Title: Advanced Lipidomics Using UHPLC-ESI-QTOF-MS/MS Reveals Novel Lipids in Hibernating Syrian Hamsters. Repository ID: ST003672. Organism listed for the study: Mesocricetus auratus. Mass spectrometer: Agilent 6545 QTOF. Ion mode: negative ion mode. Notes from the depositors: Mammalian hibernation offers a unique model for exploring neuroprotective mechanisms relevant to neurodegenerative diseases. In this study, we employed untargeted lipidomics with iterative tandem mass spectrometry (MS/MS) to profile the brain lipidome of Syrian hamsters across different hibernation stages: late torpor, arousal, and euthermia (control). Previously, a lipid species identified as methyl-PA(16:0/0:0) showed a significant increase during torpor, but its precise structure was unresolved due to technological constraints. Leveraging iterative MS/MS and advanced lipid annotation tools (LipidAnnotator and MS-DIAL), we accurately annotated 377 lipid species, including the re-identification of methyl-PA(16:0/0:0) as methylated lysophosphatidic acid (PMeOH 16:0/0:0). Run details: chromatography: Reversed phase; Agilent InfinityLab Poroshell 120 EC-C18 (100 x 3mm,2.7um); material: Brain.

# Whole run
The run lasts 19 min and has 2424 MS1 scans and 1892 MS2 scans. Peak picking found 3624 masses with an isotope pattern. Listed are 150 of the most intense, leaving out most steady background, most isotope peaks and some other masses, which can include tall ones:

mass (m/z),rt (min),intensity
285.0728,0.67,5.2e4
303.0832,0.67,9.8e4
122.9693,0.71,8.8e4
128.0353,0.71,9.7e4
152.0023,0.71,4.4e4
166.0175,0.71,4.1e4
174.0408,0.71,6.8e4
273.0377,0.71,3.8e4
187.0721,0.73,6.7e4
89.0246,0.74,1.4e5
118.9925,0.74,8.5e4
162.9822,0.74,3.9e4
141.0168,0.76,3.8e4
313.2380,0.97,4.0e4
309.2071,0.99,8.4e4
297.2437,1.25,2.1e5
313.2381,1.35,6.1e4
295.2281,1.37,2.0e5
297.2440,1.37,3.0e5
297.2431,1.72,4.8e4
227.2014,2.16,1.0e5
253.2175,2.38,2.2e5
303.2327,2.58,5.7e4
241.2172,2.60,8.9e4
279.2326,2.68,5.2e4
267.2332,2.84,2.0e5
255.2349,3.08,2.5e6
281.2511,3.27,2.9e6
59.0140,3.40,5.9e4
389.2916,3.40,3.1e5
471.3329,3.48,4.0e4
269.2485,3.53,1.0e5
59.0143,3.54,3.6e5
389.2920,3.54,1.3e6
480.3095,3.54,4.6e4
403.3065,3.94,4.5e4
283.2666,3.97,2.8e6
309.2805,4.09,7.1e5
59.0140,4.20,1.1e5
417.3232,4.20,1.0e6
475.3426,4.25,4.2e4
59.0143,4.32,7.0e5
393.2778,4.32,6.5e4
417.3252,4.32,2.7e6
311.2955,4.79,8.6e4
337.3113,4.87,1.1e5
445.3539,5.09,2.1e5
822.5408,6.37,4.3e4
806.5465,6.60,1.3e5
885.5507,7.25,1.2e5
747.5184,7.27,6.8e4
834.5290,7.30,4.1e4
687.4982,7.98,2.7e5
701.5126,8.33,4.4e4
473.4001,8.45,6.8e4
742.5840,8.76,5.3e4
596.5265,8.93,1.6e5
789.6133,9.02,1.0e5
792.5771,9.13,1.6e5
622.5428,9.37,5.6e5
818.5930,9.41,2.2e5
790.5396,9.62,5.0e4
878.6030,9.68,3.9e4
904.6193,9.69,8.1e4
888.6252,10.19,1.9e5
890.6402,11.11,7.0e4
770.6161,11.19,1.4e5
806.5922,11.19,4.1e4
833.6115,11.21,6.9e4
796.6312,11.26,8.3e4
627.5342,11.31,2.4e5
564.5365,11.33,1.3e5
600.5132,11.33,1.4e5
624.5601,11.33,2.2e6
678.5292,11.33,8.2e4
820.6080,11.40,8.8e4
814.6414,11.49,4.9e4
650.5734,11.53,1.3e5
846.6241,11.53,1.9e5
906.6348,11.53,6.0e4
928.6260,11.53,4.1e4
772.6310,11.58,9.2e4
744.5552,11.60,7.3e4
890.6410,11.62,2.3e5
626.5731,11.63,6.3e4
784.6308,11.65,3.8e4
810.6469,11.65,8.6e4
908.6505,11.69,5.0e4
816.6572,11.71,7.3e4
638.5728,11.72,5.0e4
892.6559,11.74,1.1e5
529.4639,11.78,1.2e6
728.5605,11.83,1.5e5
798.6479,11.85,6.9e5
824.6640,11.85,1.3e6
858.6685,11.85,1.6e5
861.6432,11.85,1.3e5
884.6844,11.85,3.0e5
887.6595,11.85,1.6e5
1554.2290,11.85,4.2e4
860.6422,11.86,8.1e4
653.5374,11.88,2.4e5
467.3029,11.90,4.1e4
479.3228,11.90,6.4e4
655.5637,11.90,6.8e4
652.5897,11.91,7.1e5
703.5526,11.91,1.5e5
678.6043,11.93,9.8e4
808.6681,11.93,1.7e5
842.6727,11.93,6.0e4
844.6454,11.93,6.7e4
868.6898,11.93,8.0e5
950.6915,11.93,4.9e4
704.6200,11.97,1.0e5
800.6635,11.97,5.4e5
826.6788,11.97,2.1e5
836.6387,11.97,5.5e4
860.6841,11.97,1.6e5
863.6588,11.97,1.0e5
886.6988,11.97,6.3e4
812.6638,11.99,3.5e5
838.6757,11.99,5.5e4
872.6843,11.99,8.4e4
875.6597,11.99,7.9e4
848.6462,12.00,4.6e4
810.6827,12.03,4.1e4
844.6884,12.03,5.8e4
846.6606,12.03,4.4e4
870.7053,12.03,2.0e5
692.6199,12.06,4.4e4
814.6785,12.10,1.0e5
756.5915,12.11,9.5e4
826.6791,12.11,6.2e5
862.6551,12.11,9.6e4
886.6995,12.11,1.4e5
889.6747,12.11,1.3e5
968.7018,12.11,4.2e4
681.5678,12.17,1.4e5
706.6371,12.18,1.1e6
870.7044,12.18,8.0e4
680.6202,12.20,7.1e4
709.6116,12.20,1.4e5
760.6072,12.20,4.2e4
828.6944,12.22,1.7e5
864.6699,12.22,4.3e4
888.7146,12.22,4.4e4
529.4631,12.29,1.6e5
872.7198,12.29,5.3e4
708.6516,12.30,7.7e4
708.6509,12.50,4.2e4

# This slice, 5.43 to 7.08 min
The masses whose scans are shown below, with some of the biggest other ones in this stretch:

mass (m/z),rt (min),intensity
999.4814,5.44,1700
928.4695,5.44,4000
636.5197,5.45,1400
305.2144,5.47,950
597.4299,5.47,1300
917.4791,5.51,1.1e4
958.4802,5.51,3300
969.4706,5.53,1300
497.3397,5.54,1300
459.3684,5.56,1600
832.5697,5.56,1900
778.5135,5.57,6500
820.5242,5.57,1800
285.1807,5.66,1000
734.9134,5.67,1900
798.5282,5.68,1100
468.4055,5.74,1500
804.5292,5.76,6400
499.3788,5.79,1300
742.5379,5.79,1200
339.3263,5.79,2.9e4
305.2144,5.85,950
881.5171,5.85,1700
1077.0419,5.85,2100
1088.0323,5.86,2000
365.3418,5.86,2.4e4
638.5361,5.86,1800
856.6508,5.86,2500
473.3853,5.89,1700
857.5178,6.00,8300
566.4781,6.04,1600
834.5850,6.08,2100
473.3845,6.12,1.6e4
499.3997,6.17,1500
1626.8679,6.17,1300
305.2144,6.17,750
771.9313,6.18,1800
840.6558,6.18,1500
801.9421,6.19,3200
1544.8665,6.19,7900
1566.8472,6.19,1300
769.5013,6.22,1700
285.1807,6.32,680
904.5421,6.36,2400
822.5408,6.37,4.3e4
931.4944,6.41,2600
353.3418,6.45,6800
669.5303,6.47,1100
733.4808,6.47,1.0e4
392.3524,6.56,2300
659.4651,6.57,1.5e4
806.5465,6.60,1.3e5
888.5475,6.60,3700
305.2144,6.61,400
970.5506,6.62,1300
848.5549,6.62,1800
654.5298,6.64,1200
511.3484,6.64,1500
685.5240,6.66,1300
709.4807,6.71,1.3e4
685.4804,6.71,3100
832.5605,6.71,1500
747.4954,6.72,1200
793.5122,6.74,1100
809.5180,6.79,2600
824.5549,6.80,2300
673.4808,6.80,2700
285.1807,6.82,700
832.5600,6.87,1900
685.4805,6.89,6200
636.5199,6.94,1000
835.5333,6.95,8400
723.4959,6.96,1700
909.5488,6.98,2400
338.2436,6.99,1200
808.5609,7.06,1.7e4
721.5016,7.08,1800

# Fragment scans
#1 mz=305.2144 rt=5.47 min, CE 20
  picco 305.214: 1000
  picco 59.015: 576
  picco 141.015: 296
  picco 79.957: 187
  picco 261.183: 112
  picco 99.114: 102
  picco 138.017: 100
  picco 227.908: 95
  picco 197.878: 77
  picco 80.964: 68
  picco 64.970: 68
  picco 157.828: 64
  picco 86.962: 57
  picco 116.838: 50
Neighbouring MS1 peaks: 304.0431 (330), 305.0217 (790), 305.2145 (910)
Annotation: No annotation.

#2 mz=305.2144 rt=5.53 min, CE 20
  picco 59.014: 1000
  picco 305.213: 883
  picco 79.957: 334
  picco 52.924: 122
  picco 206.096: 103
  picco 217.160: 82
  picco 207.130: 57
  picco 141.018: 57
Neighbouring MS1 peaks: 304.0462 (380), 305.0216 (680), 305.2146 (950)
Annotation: Ranked ion formulas (unconfirmed): C16H33O3S- 0.32.

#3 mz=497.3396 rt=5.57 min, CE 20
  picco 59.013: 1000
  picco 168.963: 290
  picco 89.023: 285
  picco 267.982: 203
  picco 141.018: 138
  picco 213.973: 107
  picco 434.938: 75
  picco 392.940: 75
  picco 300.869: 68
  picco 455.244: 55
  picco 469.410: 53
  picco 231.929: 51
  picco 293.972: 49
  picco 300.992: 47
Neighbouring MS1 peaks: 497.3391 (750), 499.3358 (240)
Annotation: No annotation.

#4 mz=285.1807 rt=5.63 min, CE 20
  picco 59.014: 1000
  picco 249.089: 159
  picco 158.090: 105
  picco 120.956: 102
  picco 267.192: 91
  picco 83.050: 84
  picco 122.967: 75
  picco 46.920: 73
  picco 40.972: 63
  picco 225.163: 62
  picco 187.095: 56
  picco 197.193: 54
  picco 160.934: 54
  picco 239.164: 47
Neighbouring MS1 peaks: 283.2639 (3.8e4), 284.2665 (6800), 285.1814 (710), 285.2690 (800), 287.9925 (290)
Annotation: Ranked ion formulas (unconfirmed): C14H25N2O4- 0.12. The spectrum may be mixed.

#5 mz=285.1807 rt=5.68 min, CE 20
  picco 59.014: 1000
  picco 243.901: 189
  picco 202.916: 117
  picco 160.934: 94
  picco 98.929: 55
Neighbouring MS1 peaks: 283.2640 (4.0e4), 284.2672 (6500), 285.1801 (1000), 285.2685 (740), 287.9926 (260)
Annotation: Ranked ion formulas (unconfirmed): C14H25N2O4- 0.11.

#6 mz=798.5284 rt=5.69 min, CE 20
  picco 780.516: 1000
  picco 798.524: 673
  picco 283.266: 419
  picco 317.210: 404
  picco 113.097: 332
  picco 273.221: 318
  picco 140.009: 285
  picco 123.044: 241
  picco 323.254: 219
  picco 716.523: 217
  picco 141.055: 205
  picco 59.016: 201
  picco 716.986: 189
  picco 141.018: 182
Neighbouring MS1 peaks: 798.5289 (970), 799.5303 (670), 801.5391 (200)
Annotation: A weak lead: PE 38:4;O2, C43H78NO10P, [M-H]-. Estimated probability 0.57.
Peaks: 798.524 precursor; 780.516 C43H75NO9P- (loss of H2O); 317.210 C20H29O3-; 283.266 C18H35O2-; 273.221 C19H29O-; 141.055 C7H9O3-; 141.018 C6H5O4-; 123.044 C7H7O2-; 113.097 C7H13O-

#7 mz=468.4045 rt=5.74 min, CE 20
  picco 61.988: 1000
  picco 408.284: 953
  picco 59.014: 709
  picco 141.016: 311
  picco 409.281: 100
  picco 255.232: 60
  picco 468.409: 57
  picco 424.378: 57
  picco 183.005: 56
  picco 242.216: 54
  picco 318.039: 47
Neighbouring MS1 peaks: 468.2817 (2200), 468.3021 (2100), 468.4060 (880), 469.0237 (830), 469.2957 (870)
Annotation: Best ion formula, uncertain: C28H54NO4-. Estimated probability 0.55. The spectrum may be mixed.
Peaks: 468.409 precursor; 424.378 C26H50NO3- (loss of C2H4O); 255.232 C16H31O2-; 59.014 C2H3O2-

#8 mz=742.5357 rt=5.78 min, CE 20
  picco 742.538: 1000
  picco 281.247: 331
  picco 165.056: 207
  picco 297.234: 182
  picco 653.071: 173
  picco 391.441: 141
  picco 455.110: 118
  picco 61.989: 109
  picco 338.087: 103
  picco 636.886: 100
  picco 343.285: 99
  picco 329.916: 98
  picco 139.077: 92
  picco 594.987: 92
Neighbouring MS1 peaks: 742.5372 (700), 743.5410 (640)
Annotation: Ranked ion formulas (unconfirmed): C41H77NO8P- 0.52. If C41H77NO8P-: assigned ions: 343.285 C20H39O4-, 281.247 C18H33O2-, 165.056 C9H9O3-, 139.077 C8H11O2-.

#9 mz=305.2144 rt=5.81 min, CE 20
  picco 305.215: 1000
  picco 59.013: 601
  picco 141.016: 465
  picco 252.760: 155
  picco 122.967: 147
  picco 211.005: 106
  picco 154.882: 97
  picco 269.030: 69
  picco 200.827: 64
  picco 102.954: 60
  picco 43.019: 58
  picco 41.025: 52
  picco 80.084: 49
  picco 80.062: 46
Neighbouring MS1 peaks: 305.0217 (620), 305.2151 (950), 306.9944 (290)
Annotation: Not annotated.

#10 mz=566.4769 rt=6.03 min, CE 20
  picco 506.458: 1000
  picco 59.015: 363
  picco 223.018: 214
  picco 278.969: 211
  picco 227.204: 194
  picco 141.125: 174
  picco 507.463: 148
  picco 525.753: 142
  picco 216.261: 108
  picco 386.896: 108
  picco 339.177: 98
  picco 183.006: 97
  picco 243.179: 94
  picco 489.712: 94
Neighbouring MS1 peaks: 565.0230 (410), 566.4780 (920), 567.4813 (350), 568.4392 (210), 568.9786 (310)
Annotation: Mass differences fit C2H4O2 to 506.458.

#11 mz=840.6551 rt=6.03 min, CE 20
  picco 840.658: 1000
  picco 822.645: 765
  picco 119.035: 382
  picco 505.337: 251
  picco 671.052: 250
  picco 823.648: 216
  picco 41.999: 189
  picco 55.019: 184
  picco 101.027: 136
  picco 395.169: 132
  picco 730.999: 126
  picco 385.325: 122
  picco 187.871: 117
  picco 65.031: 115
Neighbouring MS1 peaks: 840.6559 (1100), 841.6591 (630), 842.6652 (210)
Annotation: Best ion formula, uncertain: C48H90NO10-. Estimated probability 0.57. Likely class: Sphingolipids.
Peaks: 840.658 precursor; 822.645 C48H88NO9- (loss of H2O); 505.337 C26H49O9-; 119.035 C4H7O4-; 55.019 C3H3O-; 41.999 CNO-

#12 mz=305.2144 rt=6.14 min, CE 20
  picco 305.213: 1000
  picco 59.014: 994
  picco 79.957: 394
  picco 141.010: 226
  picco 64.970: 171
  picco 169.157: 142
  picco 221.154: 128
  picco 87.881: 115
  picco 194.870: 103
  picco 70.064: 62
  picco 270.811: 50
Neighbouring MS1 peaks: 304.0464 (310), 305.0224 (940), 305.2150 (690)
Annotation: Ranked ion formulas (unconfirmed): C16H33O3S- 0.30. The spectrum may be mixed.

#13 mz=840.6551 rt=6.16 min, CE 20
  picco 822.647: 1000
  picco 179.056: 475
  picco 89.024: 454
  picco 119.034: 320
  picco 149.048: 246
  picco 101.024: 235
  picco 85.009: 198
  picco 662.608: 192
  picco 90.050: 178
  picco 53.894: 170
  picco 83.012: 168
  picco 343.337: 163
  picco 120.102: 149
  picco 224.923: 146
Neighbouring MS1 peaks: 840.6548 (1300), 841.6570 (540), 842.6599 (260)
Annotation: Probably HexCer 42:2;O4, C48H91NO10, as [M-H]-. Estimated probability 0.74.
Peaks: 822.647 C48H88NO9- (loss of H2O); 662.608 C42H80NO4-; 343.337 C25H43-; 179.056 C6H11O6-; 120.102 C5H14NO2-; 119.034 C4H7O4-; 101.024 C4H5O3-; 89.024 C3H5O3-; 83.012 C4H3O2-

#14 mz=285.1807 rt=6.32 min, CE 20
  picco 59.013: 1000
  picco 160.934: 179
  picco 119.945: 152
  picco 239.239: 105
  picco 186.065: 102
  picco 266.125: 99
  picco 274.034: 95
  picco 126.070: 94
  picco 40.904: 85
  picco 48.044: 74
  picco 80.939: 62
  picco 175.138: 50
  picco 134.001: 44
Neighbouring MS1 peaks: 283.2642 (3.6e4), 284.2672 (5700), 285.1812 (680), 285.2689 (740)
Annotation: Ranked ion formulas (unconfirmed): C14H25N2O4- 0.15. The spectrum may be mixed.

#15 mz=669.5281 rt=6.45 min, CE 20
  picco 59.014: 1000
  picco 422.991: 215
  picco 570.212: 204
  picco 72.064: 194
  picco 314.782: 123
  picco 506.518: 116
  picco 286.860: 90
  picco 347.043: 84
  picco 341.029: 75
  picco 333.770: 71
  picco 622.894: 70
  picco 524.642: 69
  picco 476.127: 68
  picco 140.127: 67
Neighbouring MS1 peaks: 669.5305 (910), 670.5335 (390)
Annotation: Unknown.

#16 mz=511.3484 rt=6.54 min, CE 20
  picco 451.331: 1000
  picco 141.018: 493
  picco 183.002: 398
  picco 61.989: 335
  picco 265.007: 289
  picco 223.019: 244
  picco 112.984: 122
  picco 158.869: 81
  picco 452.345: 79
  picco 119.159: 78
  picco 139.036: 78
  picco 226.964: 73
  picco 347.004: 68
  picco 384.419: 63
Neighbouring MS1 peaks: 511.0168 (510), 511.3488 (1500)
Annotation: Mass differences fit C2H4O2 to 451.331.

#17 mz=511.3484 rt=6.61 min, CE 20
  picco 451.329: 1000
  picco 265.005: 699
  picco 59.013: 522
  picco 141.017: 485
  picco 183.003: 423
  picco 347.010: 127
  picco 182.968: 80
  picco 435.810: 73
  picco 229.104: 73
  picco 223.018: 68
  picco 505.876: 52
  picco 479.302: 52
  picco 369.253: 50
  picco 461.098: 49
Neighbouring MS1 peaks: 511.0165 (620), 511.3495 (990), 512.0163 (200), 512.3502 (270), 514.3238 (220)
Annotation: Mass differences fit C2H4O2 to 451.329. Ranked ion formulas (unconfirmed): C24H52N2O7P- 0.08.

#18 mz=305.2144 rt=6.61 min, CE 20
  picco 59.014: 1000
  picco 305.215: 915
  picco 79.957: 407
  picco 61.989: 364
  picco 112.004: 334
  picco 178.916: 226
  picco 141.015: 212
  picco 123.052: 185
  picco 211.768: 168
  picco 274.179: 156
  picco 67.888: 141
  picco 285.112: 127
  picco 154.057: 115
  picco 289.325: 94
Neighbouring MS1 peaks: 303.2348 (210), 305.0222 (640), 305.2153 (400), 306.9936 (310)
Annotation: Unknown. The spectrum may be mixed.

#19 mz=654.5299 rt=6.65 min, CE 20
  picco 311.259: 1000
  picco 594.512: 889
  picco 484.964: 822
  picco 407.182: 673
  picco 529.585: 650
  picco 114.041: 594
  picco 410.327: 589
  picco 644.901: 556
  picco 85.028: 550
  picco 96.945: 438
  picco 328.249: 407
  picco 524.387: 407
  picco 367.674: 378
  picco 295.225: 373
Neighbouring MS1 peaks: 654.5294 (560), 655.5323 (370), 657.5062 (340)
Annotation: Best ion formula, uncertain: C38H72NO7-. Much of the strong signal is not assigned to this ion.

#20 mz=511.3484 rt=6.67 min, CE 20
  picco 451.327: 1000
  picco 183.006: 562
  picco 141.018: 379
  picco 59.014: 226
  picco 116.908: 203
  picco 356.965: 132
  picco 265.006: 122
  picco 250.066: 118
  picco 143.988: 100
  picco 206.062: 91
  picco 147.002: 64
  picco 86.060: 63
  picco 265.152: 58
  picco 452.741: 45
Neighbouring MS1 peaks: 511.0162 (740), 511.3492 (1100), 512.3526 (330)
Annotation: Mass differences fit C2H4O2 to 451.327.

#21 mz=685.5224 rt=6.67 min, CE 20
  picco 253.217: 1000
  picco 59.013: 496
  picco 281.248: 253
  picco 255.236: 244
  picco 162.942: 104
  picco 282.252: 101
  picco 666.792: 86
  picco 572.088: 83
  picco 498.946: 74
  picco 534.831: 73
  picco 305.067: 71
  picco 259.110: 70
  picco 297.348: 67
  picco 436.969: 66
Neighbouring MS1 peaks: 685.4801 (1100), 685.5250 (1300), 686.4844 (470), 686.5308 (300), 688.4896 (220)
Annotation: Ranked ion formulas (unconfirmed): C39H74O7P- 0.49.

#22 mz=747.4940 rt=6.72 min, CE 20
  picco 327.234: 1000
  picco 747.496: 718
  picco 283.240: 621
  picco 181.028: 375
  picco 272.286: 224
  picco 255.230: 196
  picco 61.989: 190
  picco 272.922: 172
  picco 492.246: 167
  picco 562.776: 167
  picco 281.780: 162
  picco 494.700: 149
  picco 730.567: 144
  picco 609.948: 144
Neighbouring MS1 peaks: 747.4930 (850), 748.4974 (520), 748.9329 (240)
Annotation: Best ion formula, uncertain: C43H72O8P-. Estimated probability 0.81.
Peaks: 747.496 precursor; 283.240 C21H31-; 255.230 C16H31O2-

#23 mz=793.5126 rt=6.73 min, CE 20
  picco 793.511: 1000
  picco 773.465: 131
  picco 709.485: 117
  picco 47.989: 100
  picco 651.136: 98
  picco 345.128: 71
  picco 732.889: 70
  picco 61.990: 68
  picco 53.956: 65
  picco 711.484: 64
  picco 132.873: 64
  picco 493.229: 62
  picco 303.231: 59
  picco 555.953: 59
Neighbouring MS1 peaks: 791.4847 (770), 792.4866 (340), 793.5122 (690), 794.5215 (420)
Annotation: Best ion formula, uncertain: C44H74O10P-. This ion alone may not settle the call.

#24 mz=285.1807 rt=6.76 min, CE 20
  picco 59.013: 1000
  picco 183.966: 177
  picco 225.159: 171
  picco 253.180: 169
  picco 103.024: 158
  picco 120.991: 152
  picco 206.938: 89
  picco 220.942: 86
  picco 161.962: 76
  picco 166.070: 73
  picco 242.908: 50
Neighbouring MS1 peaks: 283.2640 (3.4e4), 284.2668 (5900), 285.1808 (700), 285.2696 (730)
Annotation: Ranked ion formulas (unconfirmed): C14H25N2O4- 0.15. The spectrum may be mixed.

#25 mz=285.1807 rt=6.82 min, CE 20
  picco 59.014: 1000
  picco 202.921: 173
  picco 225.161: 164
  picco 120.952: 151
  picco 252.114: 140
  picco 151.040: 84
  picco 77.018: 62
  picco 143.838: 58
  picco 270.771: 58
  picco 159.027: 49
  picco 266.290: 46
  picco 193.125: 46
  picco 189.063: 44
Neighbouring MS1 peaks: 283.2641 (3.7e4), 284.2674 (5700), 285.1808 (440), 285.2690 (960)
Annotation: Ranked ion formulas (unconfirmed): C14H25N2O4- 0.17. The spectrum may be mixed.

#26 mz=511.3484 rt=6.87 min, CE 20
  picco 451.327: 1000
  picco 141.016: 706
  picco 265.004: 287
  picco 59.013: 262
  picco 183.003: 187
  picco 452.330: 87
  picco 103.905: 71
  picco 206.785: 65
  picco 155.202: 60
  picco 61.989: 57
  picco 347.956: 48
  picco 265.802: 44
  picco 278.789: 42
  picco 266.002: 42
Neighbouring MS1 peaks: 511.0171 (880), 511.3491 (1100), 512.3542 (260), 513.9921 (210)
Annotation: Mass differences fit C2H4O2 to 451.327.

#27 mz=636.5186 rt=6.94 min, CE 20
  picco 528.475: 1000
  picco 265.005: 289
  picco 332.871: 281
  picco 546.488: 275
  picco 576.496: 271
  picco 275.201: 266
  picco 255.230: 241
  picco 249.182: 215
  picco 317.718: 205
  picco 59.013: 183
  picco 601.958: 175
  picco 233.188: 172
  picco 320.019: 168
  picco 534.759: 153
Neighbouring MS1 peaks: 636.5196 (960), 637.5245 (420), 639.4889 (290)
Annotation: Best ion formula, uncertain: C38H70NO6-. Estimated probability 0.57.
Peaks: 576.496 C36H66NO4- (loss of C2H4O2); 546.488 C35H64NO3- (loss of C3H6O3); 528.475 C35H62NO2-; 275.201 C18H27O2-; 255.230 C16H31O2-; 233.188 C16H25O-; 59.013 C2H3O2-

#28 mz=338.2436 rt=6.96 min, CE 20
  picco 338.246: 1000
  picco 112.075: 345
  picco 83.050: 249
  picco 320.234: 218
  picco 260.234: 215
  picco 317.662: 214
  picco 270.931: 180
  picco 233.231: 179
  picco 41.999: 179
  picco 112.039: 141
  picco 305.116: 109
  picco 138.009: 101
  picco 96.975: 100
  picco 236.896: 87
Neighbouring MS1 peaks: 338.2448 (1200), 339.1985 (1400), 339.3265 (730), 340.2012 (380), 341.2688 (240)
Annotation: Mass differences fit H2O to 320.234. Ranked ion formulas (unconfirmed): C18H32N3O3- 0.56. Top candidate: [M-H]- of C18H33N3O3. If C18H32N3O3-: fragment formulas: 320.234 C18H30N3O2-, 112.075 C6H10NO-, 112.039 C5H6NO2-, 83.050 C5H7O-, 41.999 CNO-.

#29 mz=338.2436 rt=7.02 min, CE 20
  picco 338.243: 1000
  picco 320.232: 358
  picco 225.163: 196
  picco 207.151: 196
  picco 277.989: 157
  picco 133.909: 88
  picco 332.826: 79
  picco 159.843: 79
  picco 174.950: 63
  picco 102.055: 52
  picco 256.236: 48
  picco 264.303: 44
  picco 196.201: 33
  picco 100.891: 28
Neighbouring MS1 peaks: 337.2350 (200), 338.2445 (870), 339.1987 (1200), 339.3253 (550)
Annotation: Mass differences fit H2O to 320.232. Ranked ion formulas (unconfirmed): C18H32N3O3- 0.81. Top candidate: [M-H]- of C18H33N3O3. If C18H32N3O3-: peaks explained: 320.232 C18H30N3O2-, 256.236 C14H30N3O-, 207.151 C12H19N2O-, 102.055 C4H8NO2-.

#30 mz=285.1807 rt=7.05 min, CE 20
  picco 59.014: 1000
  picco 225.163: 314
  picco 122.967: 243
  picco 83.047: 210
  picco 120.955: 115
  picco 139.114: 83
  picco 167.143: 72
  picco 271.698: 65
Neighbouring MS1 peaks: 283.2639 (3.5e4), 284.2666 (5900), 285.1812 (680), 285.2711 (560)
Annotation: The ion is C14H25N2O4-. Estimated probability 0.99.
Peaks: 225.163 C12H21N2O2- (loss of C2H4O2); 167.143 C11H19O-; 139.114 C9H15O-; 59.014 C2H3O2-

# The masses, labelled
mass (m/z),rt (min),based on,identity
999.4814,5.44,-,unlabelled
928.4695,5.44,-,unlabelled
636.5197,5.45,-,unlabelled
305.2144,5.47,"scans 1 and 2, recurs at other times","unlabelled (perhaps background, or a peak's tail)"
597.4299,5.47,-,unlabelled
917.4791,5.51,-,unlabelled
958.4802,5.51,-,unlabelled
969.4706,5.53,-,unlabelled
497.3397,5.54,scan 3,unlabelled
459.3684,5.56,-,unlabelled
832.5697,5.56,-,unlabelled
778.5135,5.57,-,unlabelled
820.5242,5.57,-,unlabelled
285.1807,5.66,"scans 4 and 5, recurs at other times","unlabelled (perhaps background, or a peak's tail)"
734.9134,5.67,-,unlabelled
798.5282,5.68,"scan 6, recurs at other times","tentatively PE 38:4;O2, C43H78NO10P [M-H]- (perhaps background, or a peak's tail)"
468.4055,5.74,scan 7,tentatively C28H54NO4- (the spectrum may be mixed)
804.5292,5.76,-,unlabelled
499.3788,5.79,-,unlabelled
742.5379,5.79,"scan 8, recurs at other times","unlabelled (perhaps background, or a peak's tail)"
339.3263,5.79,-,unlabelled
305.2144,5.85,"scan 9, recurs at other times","unlabelled (perhaps background, or a peak's tail)"
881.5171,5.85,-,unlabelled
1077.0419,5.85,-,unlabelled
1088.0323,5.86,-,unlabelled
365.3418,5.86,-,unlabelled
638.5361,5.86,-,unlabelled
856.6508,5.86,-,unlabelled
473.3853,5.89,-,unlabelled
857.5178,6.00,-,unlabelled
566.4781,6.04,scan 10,unlabelled
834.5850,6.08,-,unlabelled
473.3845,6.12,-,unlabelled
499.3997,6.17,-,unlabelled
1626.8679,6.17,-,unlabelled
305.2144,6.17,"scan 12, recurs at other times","unlabelled (perhaps background, or a peak's tail)"
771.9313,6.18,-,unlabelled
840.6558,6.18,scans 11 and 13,"likely HexCer 42:2;O4, C48H91NO10 [M-H]-"
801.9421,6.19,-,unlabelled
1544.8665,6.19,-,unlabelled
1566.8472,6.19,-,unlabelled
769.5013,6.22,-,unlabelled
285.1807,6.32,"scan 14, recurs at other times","unlabelled (perhaps background, or a peak's tail)"
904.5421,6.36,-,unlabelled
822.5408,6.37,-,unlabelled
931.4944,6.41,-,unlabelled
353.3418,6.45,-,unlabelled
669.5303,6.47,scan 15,unlabelled
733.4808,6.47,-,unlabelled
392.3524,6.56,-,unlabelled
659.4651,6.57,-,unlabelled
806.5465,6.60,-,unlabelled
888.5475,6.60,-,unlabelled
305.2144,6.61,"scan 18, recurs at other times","unlabelled (perhaps background, or a peak's tail)"
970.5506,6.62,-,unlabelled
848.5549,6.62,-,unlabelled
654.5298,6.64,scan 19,tentatively C38H72NO7- (the spectrum may be mixed)
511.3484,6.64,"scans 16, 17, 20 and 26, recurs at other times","unlabelled (perhaps background, or a peak's tail)"
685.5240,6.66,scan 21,unlabelled
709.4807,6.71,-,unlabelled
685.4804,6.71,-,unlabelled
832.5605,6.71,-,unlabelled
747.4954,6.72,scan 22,tentatively C43H72O8P-
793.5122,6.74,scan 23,tentatively C44H74O10P-
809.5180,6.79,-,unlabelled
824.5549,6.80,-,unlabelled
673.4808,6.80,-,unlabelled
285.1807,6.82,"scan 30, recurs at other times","C14H25N2O4- (perhaps background, or a peak's tail)"
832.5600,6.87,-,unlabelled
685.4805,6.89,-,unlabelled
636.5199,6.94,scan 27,tentatively C38H70NO6-
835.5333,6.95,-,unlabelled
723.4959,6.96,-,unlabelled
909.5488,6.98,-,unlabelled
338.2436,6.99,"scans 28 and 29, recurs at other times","unlabelled (perhaps background, or a peak's tail)"
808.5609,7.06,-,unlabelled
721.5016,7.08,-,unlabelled